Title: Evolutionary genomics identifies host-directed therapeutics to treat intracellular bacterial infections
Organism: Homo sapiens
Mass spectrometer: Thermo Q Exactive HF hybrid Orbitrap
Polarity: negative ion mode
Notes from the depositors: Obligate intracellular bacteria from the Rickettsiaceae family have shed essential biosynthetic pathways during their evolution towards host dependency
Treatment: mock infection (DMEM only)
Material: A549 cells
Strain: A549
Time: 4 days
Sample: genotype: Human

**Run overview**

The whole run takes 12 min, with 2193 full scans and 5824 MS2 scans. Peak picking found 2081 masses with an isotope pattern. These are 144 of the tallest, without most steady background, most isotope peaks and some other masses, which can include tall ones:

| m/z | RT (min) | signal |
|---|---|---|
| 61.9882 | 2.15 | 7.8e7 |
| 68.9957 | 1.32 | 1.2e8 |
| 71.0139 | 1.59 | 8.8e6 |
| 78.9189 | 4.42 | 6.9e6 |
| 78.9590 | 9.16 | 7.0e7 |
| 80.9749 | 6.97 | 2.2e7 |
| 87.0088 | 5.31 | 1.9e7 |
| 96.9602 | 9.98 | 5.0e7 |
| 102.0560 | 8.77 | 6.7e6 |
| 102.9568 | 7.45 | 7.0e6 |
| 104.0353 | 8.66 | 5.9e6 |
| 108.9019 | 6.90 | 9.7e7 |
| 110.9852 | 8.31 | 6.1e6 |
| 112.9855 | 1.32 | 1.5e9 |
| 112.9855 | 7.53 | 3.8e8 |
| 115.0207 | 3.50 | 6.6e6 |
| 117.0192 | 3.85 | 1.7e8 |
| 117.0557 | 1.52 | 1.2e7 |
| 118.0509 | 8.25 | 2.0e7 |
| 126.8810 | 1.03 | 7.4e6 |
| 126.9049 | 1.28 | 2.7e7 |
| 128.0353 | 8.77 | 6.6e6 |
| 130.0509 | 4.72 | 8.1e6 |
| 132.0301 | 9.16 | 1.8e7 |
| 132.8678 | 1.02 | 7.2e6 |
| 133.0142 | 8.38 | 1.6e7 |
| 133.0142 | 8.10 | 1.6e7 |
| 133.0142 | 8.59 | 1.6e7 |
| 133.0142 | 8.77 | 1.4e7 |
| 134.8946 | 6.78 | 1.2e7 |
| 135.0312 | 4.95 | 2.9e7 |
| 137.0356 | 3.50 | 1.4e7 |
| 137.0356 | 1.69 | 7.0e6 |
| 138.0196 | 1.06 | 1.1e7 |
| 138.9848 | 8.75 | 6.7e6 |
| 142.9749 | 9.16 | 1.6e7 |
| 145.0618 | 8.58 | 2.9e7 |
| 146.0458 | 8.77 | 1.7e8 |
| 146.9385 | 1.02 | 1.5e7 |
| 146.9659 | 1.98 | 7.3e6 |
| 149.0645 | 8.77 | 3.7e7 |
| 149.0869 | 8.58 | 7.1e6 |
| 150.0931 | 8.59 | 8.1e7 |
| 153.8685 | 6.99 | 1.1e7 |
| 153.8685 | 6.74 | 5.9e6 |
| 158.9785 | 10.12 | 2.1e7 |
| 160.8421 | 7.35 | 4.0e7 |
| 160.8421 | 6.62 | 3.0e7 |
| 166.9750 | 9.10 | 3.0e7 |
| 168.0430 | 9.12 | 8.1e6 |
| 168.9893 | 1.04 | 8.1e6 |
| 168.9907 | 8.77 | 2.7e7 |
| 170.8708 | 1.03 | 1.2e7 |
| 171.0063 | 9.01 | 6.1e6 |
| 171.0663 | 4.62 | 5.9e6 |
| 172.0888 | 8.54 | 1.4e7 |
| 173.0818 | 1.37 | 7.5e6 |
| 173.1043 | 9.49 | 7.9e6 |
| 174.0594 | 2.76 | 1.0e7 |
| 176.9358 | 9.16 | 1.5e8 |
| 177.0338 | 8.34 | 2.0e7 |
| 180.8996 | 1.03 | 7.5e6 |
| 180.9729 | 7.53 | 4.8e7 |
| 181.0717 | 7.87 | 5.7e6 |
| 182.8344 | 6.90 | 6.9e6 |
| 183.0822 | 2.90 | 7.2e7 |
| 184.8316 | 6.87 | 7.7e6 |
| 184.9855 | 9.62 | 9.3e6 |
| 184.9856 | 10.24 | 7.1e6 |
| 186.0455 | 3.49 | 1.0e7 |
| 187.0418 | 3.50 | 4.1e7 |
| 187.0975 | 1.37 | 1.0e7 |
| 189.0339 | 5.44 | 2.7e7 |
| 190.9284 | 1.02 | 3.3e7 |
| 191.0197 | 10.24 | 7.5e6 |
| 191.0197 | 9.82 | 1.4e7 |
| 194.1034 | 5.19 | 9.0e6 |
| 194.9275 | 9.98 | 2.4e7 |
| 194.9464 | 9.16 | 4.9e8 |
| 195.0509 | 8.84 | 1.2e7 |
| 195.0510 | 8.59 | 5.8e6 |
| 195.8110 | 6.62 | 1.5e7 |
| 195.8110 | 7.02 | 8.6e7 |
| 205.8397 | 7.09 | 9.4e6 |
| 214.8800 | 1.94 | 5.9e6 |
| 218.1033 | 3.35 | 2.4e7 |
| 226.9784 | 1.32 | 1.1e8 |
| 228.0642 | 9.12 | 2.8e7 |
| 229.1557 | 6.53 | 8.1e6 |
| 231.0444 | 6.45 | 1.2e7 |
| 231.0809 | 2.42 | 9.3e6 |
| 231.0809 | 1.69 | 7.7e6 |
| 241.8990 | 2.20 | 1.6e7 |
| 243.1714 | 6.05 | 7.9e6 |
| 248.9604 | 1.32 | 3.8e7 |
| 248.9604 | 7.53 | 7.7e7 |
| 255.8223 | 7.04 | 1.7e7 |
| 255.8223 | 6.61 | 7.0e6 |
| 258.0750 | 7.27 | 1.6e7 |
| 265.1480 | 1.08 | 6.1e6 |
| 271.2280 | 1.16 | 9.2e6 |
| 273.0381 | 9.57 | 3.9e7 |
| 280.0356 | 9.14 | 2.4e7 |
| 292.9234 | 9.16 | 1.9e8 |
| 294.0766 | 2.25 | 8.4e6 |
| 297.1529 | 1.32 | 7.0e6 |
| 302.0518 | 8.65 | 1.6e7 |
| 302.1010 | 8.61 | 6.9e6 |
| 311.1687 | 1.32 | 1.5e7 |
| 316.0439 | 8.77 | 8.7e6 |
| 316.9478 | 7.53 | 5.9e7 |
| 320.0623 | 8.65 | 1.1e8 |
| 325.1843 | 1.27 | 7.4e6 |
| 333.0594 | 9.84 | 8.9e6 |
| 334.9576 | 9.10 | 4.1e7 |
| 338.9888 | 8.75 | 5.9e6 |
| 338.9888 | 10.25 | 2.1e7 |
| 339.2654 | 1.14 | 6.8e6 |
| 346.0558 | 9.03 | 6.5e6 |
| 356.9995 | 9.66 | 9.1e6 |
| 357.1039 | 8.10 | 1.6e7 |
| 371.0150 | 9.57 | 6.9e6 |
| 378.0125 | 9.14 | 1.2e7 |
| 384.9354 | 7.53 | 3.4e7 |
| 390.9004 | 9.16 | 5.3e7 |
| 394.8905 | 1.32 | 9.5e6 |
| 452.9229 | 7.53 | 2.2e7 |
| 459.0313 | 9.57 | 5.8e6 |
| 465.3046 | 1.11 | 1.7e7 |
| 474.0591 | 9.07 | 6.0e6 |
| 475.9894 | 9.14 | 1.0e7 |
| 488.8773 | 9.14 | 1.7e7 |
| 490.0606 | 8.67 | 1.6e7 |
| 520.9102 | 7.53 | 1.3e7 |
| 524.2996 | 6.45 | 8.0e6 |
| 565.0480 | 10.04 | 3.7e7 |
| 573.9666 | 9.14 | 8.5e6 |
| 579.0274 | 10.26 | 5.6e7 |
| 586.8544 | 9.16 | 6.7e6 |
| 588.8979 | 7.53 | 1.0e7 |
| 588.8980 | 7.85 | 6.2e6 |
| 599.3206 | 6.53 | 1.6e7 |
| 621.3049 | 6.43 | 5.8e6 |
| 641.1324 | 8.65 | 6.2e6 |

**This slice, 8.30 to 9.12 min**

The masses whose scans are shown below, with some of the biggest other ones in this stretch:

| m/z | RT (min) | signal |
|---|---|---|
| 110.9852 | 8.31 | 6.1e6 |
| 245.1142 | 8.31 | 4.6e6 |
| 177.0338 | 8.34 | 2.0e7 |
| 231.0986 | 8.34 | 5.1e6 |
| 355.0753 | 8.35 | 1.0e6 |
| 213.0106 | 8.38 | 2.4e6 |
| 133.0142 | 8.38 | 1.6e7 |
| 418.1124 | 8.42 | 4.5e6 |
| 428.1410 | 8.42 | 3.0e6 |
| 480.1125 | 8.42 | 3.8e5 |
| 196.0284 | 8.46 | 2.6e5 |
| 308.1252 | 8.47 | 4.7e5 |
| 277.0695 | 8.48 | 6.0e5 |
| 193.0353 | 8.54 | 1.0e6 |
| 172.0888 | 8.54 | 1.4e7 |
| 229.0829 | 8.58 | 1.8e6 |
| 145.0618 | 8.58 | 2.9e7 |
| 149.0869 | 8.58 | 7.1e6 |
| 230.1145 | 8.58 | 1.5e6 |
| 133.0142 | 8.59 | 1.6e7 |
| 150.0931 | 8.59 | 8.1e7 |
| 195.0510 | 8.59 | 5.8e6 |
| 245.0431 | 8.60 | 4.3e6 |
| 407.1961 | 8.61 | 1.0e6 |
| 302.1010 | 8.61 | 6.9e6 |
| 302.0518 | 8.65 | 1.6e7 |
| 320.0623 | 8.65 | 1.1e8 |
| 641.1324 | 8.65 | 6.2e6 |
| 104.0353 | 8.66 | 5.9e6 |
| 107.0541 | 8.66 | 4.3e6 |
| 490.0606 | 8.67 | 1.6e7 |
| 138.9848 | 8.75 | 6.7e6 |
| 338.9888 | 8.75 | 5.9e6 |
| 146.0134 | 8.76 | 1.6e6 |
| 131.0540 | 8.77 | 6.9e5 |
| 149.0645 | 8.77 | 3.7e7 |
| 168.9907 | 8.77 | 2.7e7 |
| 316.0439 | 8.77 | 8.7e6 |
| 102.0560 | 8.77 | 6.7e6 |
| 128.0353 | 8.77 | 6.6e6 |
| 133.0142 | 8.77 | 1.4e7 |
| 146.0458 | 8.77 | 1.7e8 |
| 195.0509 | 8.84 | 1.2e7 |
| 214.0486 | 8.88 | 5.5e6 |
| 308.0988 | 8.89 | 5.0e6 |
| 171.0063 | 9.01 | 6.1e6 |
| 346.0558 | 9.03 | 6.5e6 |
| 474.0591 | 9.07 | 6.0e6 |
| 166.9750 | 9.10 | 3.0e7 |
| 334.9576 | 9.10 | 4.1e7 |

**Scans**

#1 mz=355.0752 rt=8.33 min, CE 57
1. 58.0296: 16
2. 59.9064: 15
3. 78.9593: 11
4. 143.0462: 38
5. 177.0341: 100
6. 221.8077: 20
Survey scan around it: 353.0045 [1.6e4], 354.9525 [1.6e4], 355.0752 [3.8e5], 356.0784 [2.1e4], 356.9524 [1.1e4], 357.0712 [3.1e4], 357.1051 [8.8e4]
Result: The ion is C10H19N4O6S2-. Confidence 0.98. Class: Carboxylic acids and derivatives. This ion alone may not settle the call.
Peak assignments:
- 58.0296 C2H4NO-
- 143.0462 C5H7N2O3-
- 177.0341 C5H9N2O3S- (C5H10N2O3S lost)

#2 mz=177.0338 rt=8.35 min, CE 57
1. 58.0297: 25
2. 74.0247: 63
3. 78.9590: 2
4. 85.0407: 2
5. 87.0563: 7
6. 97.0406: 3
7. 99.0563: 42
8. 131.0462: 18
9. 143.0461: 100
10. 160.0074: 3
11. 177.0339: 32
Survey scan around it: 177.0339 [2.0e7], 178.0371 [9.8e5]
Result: Putatively Cys-gly (C5H10N2O3S, [M-H]-): NC(CS)C(O)=NCC(=O)O.
Peak assignments:
- 58.0297 C2H4NO- (C3H5NO2S lost)
- 74.0247 C2H4NO2- glycinate
- 99.0563 C4H7N2O- (CH2O2S lost)
- 131.0462 C4H7N2O3- (CH2S lost)
- 143.0461 C5H7N2O3- (H2S lost)
- 177.0339 C5H9N2O3S- precursor

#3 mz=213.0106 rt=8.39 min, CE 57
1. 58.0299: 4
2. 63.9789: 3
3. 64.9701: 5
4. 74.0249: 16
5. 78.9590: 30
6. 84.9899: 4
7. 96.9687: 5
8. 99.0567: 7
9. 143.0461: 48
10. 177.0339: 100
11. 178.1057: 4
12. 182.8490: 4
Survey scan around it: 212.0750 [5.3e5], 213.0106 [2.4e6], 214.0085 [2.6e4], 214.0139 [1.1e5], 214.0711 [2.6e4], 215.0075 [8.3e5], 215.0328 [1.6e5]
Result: Cys-gly, NC(CS)C(=O)NCC(=O)O or a close isomer (C5H10N2O3S, [M+Cl]-). Confidence 0.93. Class: Carboxylic acids and derivatives.
Peak assignments:
- 58.0299 C2H4NO- (C3H6ClNO2S lost)
- 64.9701 HO2S- (C5H9ClN2O lost)
- 74.0249 C2H4NO2- (C3H6ClNOS lost)
- 78.9590 CClO2- (C4H10N2OS lost)
- 99.0567 C4H7N2O- (CH3ClO2S lost)
- 143.0461 C5H7N2O3-
- 177.0339 C5H9N2O3S- (HCl lost)

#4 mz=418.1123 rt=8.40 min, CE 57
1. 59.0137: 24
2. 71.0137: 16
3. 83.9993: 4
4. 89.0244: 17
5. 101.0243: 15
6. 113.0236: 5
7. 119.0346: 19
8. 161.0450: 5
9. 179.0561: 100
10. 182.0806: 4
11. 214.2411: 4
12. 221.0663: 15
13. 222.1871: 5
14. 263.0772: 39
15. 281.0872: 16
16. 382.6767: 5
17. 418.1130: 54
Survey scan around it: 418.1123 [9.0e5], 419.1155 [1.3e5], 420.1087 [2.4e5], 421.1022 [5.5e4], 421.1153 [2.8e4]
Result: Level 3: C14H25NO11 | [M+Cl]- | Gal.beta.1-4GlcNAc or isomer | CC(=O)NC1C(O)OC(CO)C(OC2OC(CO)C(O)C(O)C2O)C1O.
Peak assignments:
- 59.0137 C2H3O2-
- 71.0137 C3H3O2-
- 89.0244 C3H5O3-
- 101.0243 C4H5O3-
- 113.0236 C5H5O3-
- 119.0346 C4H7O4-
- 161.0450 C6H9O5-
- 179.0561 C6H11O6-
- 221.0663 C8H13O7- (C6H12ClNO4 lost)
- 418.1130 C14H25ClNO11- precursor

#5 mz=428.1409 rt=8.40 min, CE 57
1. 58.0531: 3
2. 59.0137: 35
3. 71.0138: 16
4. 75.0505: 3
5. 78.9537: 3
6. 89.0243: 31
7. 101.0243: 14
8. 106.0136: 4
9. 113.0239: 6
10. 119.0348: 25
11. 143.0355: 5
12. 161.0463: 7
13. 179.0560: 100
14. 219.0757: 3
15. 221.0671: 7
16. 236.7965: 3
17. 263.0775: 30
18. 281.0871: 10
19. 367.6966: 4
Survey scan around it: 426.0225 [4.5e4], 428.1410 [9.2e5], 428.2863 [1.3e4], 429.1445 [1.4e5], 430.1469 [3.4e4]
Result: Elutes with scan 4, and the two masses fit one molecule, C14H25NO11, as [M+Cl]- there and [M+HCOO]- here. [M+HCOO]-, C14H25NO11, CC(=O)NC1C(O)OC(CO)C(OC2OC(CO)C(O)C(O)C2O)C1O, Gal.beta.1-4GlcNAc [level 2] No standard was run, so an isomer is possible. Belongs to Organic oxygen compounds > Organooxygen compounds.
Peak assignments:
- 59.0137 C2H3O2-
- 71.0138 C3H3O2-
- 89.0243 C3H5O3-
- 101.0243 C4H5O3-
- 113.0239 C5H5O3-
- 119.0348 C4H7O4-
- 143.0355 C6H7O4-
- 161.0463 C6H9O5-
- 179.0560 C6H11O6-
- 221.0671 C8H13O7-
- 263.0775 C10H15O8- (C5H11NO5 lost)
- 281.0871 C10H17O9- (C5H9NO4 lost)

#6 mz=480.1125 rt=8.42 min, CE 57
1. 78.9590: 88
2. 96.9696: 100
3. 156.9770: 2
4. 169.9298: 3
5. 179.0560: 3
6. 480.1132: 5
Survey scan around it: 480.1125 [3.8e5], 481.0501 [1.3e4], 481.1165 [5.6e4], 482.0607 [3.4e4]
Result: Formula only (level 4): C14H28NO15P, [M-H]-.
Peak assignments:
- 78.9590 O3P-
- 96.9696 H2O4P-
- 480.1132 C14H27NO15P- precursor

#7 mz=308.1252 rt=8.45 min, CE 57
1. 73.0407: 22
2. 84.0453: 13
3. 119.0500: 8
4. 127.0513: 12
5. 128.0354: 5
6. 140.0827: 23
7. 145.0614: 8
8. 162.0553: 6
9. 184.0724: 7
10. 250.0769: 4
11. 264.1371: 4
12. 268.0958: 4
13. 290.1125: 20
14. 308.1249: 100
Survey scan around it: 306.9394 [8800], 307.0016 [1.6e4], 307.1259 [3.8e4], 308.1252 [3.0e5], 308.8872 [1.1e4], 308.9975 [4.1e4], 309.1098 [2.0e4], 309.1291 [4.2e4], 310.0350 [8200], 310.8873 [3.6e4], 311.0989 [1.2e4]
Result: The ion is C14H18N3O5-. Confidence 1.00. Class: Carboxylic acids and derivatives.
Peak assignments:
- 73.0407 C2H5N2O-
- 84.0453 C4H6NO-
- 119.0500 C8H7O- (C6H11N3O4 lost)
- 127.0513 C5H7N2O2- (C9H11NO3 lost)
- 128.0354 C5H6NO3- (C9H12N2O2 lost)
- 140.0827 C6H10N3O- (C8H8O4 lost)
- 145.0614 C5H9N2O3- (C9H9NO2 lost)
- 162.0553 C9H8NO2- (C5H10N2O3 lost)
- 184.0724 C7H10N3O3- (C7H8O2 lost)
- 308.1249 C14H18N3O5- precursor

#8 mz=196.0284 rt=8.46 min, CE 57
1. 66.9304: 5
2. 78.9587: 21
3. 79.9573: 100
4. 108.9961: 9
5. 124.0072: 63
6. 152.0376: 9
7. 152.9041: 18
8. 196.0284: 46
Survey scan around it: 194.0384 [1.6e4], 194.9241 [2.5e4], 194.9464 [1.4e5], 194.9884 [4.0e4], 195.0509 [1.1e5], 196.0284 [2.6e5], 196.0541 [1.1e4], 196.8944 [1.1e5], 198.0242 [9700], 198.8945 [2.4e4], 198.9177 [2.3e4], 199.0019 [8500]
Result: Likely Tauropine, CC(NCCS(=O)(=O)O)C(=O)O (C5H11NO5S, [M-H]-). Confidence 0.77.
Peak assignments:
- 108.9961 C2H5O3S- (C3H5NO2 lost)
- 124.0072 C2H6NO3S- taurine
- 152.0376 C4H10NO3S- (CO2 lost)
- 196.0284 C5H10NO5S- precursor
Ranked candidates for C5H11NO5S [M-H]-:
- Tauropine, CC(NCCS(=O)(=O)O)C(=O)O 77%
- not listed 23%

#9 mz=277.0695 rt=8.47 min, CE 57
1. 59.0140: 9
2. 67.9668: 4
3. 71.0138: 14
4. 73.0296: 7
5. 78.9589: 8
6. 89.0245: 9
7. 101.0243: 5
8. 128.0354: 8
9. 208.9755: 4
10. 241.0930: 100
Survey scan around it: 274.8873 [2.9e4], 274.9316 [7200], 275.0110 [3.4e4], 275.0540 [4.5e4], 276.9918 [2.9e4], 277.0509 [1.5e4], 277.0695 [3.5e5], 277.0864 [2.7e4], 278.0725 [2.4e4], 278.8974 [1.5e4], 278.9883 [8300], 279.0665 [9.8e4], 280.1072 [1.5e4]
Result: Likely formula C8H18O8 ([M+Cl]-, ion C8H18ClO8-). Confidence 0.98.
Peak assignments:
- 59.0140 C2H3O2-
- 71.0138 C3H3O2-
- 73.0296 C3H5O2-
- 78.9589 CClO2-
- 89.0245 C3H5O3-
- 101.0243 C4H5O3-
- 241.0930 C8H17O8- (HCl lost)
Ranked candidates for C8H18O8 [M+Cl]-:
- OCC(O)C(O)C(O)C(O)C(O)C(O)CO 22%
- OCC(O)C(O)C(O)(CO)C(O)C(O)CO (in silico) 4%
- OCC(O)C(O)C(O)C(O)(CO)C(O)CO (in silico) 3%
- not listed 71%

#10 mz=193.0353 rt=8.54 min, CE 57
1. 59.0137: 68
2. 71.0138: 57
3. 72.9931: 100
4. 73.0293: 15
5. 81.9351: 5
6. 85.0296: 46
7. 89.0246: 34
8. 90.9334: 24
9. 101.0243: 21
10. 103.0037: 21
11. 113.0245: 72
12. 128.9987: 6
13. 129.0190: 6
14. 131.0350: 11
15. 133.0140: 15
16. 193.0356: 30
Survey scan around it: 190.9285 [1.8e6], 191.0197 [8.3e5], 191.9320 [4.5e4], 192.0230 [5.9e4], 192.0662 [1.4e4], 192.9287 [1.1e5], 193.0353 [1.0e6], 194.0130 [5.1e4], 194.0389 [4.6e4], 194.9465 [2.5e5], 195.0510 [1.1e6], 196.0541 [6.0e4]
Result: The ion is C6H9O7-. Confidence 1.00. Class: Organooxygen compounds.
Peak assignments:
- 59.0137 C2H3O2- (C4H6O5 lost)
- 71.0138 C3H3O2- (C3H6O5 lost)
- 72.9931 C2HO3- (C4H8O4 lost)
- 73.0293 C3H5O2- (C3H4O5 lost)
- 85.0296 C4H5O2- (C2H4O5 lost)
- 89.0246 C3H5O3- (C3H4O4 lost)
- 101.0243 C4H5O3- (C2H4O4 lost)
- 103.0037 C3H3O4- (C3H6O3 lost)
- 113.0245 C5H5O3- (CH4O4 lost)
- 129.0190 C5H5O4- (CH2O2 + H2O lost)
- 131.0350 C5H7O4- (CH2O3 lost)
- 133.0140 C4H5O5- (C2H4O2 lost)
- 193.0356 C6H9O7- precursor

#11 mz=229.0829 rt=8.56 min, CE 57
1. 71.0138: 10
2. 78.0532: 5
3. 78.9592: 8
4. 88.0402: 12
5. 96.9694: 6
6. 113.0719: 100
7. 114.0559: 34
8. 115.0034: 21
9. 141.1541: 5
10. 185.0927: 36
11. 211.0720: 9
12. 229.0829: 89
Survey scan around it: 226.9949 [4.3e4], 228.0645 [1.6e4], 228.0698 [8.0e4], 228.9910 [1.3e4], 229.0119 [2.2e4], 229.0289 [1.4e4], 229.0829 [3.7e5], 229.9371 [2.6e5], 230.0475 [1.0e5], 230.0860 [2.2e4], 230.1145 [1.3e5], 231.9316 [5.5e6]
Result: The ion is C9H13N2O5-. Confidence 1.00.
Peak assignments:
- 71.0138 C3H3O2- (C6H10N2O3 lost)
- 88.0402 C3H6NO2- (C6H7NO3 lost)
- 113.0719 C5H9N2O- (C4H4O4 lost)
- 114.0559 C5H8NO2- (C4H5NO3 lost)
- 115.0034 C4H3O4- (C5H10N2O lost)
- 185.0927 C8H13N2O3- (CO2 lost)
- 211.0720 C9H11N2O4- (H2O lost)
- 229.0829 C9H13N2O5- precursor

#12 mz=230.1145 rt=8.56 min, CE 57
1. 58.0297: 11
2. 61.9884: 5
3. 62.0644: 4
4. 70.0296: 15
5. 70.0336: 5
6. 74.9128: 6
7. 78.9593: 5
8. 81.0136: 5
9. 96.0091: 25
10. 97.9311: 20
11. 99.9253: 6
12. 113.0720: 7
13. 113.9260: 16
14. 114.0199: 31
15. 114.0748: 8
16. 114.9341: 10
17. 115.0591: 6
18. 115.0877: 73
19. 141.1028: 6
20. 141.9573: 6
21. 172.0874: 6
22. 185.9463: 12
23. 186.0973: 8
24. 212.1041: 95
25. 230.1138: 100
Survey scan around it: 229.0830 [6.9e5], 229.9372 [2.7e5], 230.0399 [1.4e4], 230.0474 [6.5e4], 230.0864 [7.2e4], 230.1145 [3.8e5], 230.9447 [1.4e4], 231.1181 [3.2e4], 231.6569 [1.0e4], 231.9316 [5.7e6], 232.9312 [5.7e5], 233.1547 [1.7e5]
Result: The ion is C9H16N3O4-. Confidence 1.00. Class: Carboxylic acids and derivatives.
Peak assignments:
- 58.0297 C2H4NO- (C7H12N2O3 lost)
- 70.0296 C3H4NO- (C6H12N2O3 lost)
- 96.0091 C4H2NO2- (C5H14N2O2 lost)
- 113.0720 C5H9N2O- (C4H7NO3 lost)
- 114.0199 C4H4NO3- (C5H12N2O lost)
- 115.0877 C5H11N2O- (C4H5NO3 lost)
- 141.1028 C7H13N2O- (C2H3NO3 lost)
- 212.1041 C9H14N3O3- (H2O lost)
- 230.1138 C9H16N3O4- precursor

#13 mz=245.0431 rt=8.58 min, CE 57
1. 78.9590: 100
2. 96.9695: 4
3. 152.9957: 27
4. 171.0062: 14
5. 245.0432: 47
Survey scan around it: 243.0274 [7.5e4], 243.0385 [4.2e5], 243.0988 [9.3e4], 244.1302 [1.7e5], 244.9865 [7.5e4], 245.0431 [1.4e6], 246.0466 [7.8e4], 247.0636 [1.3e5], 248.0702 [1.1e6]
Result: The ion is C6H14O8P-. Confidence 1.00.
Peak assignments:
- 78.9590 O3P- (C6H14O5 lost)
- 96.9695 H2O4P- (C6H12O4 lost)
- 152.9957 C3H6O5P- (C3H8O3 lost)
- 171.0062 C3H8O6P- (C3H6O2 lost)
- 245.0432 C6H14O8P- precursor

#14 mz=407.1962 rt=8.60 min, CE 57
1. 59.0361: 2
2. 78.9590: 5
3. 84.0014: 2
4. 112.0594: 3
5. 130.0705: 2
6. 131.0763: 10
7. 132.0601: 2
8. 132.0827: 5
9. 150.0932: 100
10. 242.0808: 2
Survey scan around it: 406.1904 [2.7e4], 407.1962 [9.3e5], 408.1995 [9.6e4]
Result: No annotation.

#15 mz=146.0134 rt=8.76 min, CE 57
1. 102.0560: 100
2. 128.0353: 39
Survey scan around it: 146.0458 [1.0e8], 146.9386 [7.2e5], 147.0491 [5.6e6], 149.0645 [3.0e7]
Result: Unassigned. The spectrum may be mixed.

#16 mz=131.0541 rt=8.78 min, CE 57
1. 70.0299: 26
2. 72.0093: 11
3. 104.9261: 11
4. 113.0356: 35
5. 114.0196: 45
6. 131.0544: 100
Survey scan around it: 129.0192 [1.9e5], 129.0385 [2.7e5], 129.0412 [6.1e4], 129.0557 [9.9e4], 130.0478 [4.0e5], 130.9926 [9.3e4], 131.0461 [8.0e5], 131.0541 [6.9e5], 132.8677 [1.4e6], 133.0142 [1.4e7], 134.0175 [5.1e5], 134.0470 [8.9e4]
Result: No confident match or formula. The spectrum may be mixed.

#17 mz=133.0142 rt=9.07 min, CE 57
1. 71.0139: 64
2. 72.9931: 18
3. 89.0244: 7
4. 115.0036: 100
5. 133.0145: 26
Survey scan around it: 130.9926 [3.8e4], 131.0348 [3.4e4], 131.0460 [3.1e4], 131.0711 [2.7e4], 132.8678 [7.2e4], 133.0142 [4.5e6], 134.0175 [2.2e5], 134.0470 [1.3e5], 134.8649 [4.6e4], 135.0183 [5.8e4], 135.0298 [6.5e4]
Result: The ion is C4H5O5-. Confidence 1.00.
Peak assignments:
- 71.0139 C3H3O2- (CH2O3 lost)
- 72.9931 C2HO3- (C2H4O2 lost)
- 89.0244 C3H5O3- (CO2 lost)
- 115.0036 C4H3O4- (H2O lost)
- 133.0145 C4H5O5- precursor

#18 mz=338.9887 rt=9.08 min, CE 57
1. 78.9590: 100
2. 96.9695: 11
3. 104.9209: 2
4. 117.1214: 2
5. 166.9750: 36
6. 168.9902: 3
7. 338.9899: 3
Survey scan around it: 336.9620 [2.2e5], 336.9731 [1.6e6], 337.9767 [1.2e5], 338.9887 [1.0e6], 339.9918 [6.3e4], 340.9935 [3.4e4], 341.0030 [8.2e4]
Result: Likely formula C6H14O12P2 ([M-H]-, ion C6H13O12P2-). Confidence 0.86. Class: Organooxygen compounds.
Peak assignments:
- 78.9590 O3P-
- 96.9695 H2O4P-
- 166.9750 C3H4O6P- (C3H9O6P lost)
- 338.9899 C6H13O12P2- precursor
Ranked candidates for C6H14O12P2 [M-H]-:
- 1,6-di-O-phosphono-fructose, O=C(COP(=O)(O)O)C(O)C(O)C(O)COP(=O)(O)O 11%
- Fosfructose, O=P(O)(O)OCC1OC(O)(COP(=O)(O)O)C(O)C1O 8%
- Fructose 2,6-bisphosphate, O=P(O)(O)OCC1OC(CO)(OP(=O)(O)O)C(O)C1O 5%
- Glucose-1,6-diphosphate, O=P(O)(O)OCC1OC(OP(=O)(O)O)C(O)C(O)C1O 4%
- not listed 72%

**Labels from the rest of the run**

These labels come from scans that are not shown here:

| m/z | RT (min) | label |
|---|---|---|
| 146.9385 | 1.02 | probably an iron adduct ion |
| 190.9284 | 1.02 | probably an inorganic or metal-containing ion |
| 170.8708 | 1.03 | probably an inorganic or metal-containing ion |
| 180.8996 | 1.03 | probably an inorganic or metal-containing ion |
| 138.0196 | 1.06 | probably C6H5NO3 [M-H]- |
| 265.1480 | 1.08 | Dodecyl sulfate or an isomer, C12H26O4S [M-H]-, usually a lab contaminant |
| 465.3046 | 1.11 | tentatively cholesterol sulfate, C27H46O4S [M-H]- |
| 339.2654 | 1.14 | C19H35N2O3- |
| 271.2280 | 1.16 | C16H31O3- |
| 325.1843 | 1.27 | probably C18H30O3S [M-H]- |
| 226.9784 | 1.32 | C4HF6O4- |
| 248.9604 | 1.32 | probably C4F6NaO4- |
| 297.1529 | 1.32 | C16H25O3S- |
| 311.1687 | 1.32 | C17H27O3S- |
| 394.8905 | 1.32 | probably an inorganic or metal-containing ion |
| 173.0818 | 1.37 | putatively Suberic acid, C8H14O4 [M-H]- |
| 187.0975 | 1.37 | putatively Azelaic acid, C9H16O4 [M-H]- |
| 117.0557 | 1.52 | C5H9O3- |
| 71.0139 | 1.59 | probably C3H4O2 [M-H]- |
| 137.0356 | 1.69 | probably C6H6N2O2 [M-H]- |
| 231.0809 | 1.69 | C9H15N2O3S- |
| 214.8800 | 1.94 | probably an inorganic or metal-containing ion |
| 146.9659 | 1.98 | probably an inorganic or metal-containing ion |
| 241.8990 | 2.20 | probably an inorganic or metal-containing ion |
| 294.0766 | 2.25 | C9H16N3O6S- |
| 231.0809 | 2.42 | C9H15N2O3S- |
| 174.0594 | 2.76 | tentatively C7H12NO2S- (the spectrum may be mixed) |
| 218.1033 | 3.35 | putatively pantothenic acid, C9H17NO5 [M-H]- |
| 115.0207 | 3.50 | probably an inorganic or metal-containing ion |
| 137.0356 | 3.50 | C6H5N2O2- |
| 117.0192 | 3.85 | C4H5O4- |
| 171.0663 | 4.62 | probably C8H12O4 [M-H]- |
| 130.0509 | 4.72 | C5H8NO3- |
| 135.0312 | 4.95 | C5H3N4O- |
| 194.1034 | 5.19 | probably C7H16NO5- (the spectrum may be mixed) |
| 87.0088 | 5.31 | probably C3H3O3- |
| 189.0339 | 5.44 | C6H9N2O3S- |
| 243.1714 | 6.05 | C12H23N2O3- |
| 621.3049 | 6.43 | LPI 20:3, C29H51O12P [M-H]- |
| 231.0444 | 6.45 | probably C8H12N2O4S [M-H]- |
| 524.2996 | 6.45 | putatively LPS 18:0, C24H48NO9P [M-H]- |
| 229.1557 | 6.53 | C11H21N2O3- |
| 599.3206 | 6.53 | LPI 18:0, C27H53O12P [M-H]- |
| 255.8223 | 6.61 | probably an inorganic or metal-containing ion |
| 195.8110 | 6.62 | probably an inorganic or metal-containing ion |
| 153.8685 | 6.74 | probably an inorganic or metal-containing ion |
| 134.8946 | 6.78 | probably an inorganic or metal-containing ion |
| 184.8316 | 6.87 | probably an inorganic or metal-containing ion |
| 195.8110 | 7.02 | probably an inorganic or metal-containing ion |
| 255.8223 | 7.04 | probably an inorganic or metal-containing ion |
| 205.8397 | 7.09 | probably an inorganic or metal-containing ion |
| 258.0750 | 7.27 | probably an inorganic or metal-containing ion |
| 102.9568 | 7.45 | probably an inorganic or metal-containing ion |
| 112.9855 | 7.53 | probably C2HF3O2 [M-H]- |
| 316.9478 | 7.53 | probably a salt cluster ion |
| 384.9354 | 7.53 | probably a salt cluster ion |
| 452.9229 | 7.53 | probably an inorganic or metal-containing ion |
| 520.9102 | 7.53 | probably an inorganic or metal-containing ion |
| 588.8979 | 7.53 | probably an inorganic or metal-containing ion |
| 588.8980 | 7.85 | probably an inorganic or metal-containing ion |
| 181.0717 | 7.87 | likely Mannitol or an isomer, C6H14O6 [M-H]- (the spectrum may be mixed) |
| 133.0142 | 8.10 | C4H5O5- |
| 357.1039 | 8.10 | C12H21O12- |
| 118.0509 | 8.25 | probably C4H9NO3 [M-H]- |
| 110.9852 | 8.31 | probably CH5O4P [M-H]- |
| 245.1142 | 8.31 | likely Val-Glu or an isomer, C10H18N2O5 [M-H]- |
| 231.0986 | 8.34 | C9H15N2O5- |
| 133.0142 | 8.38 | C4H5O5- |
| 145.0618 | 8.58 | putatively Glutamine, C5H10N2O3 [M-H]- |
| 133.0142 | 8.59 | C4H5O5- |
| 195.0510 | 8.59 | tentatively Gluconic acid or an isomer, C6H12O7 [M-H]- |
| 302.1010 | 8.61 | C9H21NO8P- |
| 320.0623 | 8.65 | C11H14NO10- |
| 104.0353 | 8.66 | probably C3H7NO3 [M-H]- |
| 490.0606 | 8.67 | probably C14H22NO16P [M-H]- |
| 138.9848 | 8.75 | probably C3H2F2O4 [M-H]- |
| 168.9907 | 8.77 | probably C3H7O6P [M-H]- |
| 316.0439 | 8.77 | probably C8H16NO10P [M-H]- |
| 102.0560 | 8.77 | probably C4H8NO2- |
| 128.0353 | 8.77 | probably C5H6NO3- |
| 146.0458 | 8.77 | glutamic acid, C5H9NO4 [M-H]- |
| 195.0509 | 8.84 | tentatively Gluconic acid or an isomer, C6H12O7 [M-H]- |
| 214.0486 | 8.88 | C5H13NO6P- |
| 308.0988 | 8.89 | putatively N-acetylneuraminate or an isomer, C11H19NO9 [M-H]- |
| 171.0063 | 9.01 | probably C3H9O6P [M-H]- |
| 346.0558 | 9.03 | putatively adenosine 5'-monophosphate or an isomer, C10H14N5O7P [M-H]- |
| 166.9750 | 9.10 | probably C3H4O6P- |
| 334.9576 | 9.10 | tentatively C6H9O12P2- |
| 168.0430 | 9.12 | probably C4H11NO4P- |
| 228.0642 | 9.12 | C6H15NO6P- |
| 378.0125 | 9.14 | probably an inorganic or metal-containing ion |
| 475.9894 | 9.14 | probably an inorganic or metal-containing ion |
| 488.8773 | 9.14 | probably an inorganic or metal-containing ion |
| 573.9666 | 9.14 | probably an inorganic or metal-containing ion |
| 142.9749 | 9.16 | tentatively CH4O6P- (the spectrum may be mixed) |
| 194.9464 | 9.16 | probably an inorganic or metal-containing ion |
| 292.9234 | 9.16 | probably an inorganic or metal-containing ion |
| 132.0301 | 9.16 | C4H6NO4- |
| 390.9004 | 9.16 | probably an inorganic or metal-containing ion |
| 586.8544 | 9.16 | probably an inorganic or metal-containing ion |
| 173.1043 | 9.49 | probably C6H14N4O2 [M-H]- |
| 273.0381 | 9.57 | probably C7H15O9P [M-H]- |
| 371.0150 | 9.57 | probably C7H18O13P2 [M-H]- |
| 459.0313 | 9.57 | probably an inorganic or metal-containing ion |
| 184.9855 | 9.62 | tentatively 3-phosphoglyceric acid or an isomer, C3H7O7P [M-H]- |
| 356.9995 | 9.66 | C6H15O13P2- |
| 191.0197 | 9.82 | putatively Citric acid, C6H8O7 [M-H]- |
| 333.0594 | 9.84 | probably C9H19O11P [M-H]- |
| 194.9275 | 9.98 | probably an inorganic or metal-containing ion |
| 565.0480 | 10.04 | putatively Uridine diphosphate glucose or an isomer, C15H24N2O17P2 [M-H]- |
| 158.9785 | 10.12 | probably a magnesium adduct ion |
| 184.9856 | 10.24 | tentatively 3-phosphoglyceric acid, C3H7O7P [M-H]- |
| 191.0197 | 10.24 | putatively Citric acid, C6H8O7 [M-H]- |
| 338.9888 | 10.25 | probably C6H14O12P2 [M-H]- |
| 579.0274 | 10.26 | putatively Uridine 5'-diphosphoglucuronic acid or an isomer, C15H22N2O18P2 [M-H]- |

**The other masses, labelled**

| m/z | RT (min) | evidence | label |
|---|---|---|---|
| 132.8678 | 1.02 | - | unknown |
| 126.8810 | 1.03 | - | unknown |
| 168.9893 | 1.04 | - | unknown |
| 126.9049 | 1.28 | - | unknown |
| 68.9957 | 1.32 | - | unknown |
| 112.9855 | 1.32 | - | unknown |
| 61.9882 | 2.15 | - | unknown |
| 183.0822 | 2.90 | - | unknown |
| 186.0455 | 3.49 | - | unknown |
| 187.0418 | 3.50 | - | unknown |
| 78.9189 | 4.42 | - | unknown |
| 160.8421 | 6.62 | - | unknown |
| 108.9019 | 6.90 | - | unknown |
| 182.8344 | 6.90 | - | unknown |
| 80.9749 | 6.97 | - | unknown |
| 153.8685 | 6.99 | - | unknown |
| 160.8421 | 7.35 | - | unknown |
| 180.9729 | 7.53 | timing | probably [M-H+HCOONa]- of the molecule that gives 112.9855 (C2HF3O2) |
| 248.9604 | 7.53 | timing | probably [2M+Na-2H]- of the molecule that gives 112.9855 (C2HF3O2) |
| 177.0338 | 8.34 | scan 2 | putatively Cys-gly, C5H10N2O3S [M-H]- |
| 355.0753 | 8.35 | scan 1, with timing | probably [2M-H]- of the molecule that gives 177.0338 (putatively Cys-gly) |
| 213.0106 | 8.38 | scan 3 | Cys-gly or an isomer, C5H10N2O3S [M+Cl]- |
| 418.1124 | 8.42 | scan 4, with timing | probably [M+Cl]- of the molecule that gives 428.1410 (putatively Gal.beta.1-4GlcNAc or an isomer) |
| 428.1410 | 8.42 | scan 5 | putatively Gal.beta.1-4GlcNAc or an isomer, C14H25NO11 [M+HCOO]- |
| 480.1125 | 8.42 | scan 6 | probably C14H28NO15P [M-H]- |
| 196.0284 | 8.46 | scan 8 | likely Tauropine, C5H11NO5S [M-H]- |
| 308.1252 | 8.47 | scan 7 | C14H18N3O5- |
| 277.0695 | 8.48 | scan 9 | probably C8H18O8 [M+Cl]- |
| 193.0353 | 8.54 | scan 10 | C6H9O7- |
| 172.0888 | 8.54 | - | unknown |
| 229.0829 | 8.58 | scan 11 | C9H13N2O5- |
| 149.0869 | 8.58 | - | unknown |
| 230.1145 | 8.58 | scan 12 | C9H16N3O4- |
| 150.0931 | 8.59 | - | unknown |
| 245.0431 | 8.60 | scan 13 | C6H14O8P- |
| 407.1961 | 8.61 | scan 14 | unknown |
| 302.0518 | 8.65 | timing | probably [M-H-H2O]- of the molecule that gives 320.0623 (C11H15NO10) |
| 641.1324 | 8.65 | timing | probably [2M-H]- of the molecule that gives 320.0623 (C11H15NO10) |
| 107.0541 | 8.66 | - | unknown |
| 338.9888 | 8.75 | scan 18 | probably C6H14O12P2 [M-H]- |
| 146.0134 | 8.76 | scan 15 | unknown |
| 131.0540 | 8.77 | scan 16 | unknown |
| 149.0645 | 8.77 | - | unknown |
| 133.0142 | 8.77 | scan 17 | C4H5O5- |
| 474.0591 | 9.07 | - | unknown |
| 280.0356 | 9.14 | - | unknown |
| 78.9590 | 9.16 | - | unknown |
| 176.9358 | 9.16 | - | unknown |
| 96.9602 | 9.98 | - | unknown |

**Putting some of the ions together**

- At 7.53 min, 3 masses probably come from one molecule, C2HF3O2: 112.9855 [M-H]-, 180.9729 [M-H+HCOONa]- and 248.9604 [2M+Na-2H]-.
- At 8.34 min, 2 masses probably come from one molecule, putatively Cys-gly (C5H10N2O3S): 177.0338 [M-H]- and 355.0753 [2M-H]-.
- At 8.42 min, 2 masses probably come from one molecule, putatively Gal.beta.1-4GlcNAc or an isomer (C14H25NO11): 428.1410 [M+HCOO]- and 418.1124 [M+Cl]-.
- At 8.65 min, 3 masses probably come from one molecule, C11H15NO10: 320.0623 [M-H]-, 302.0518 [M-H-H2O]- and 641.1324 [2M-H]-.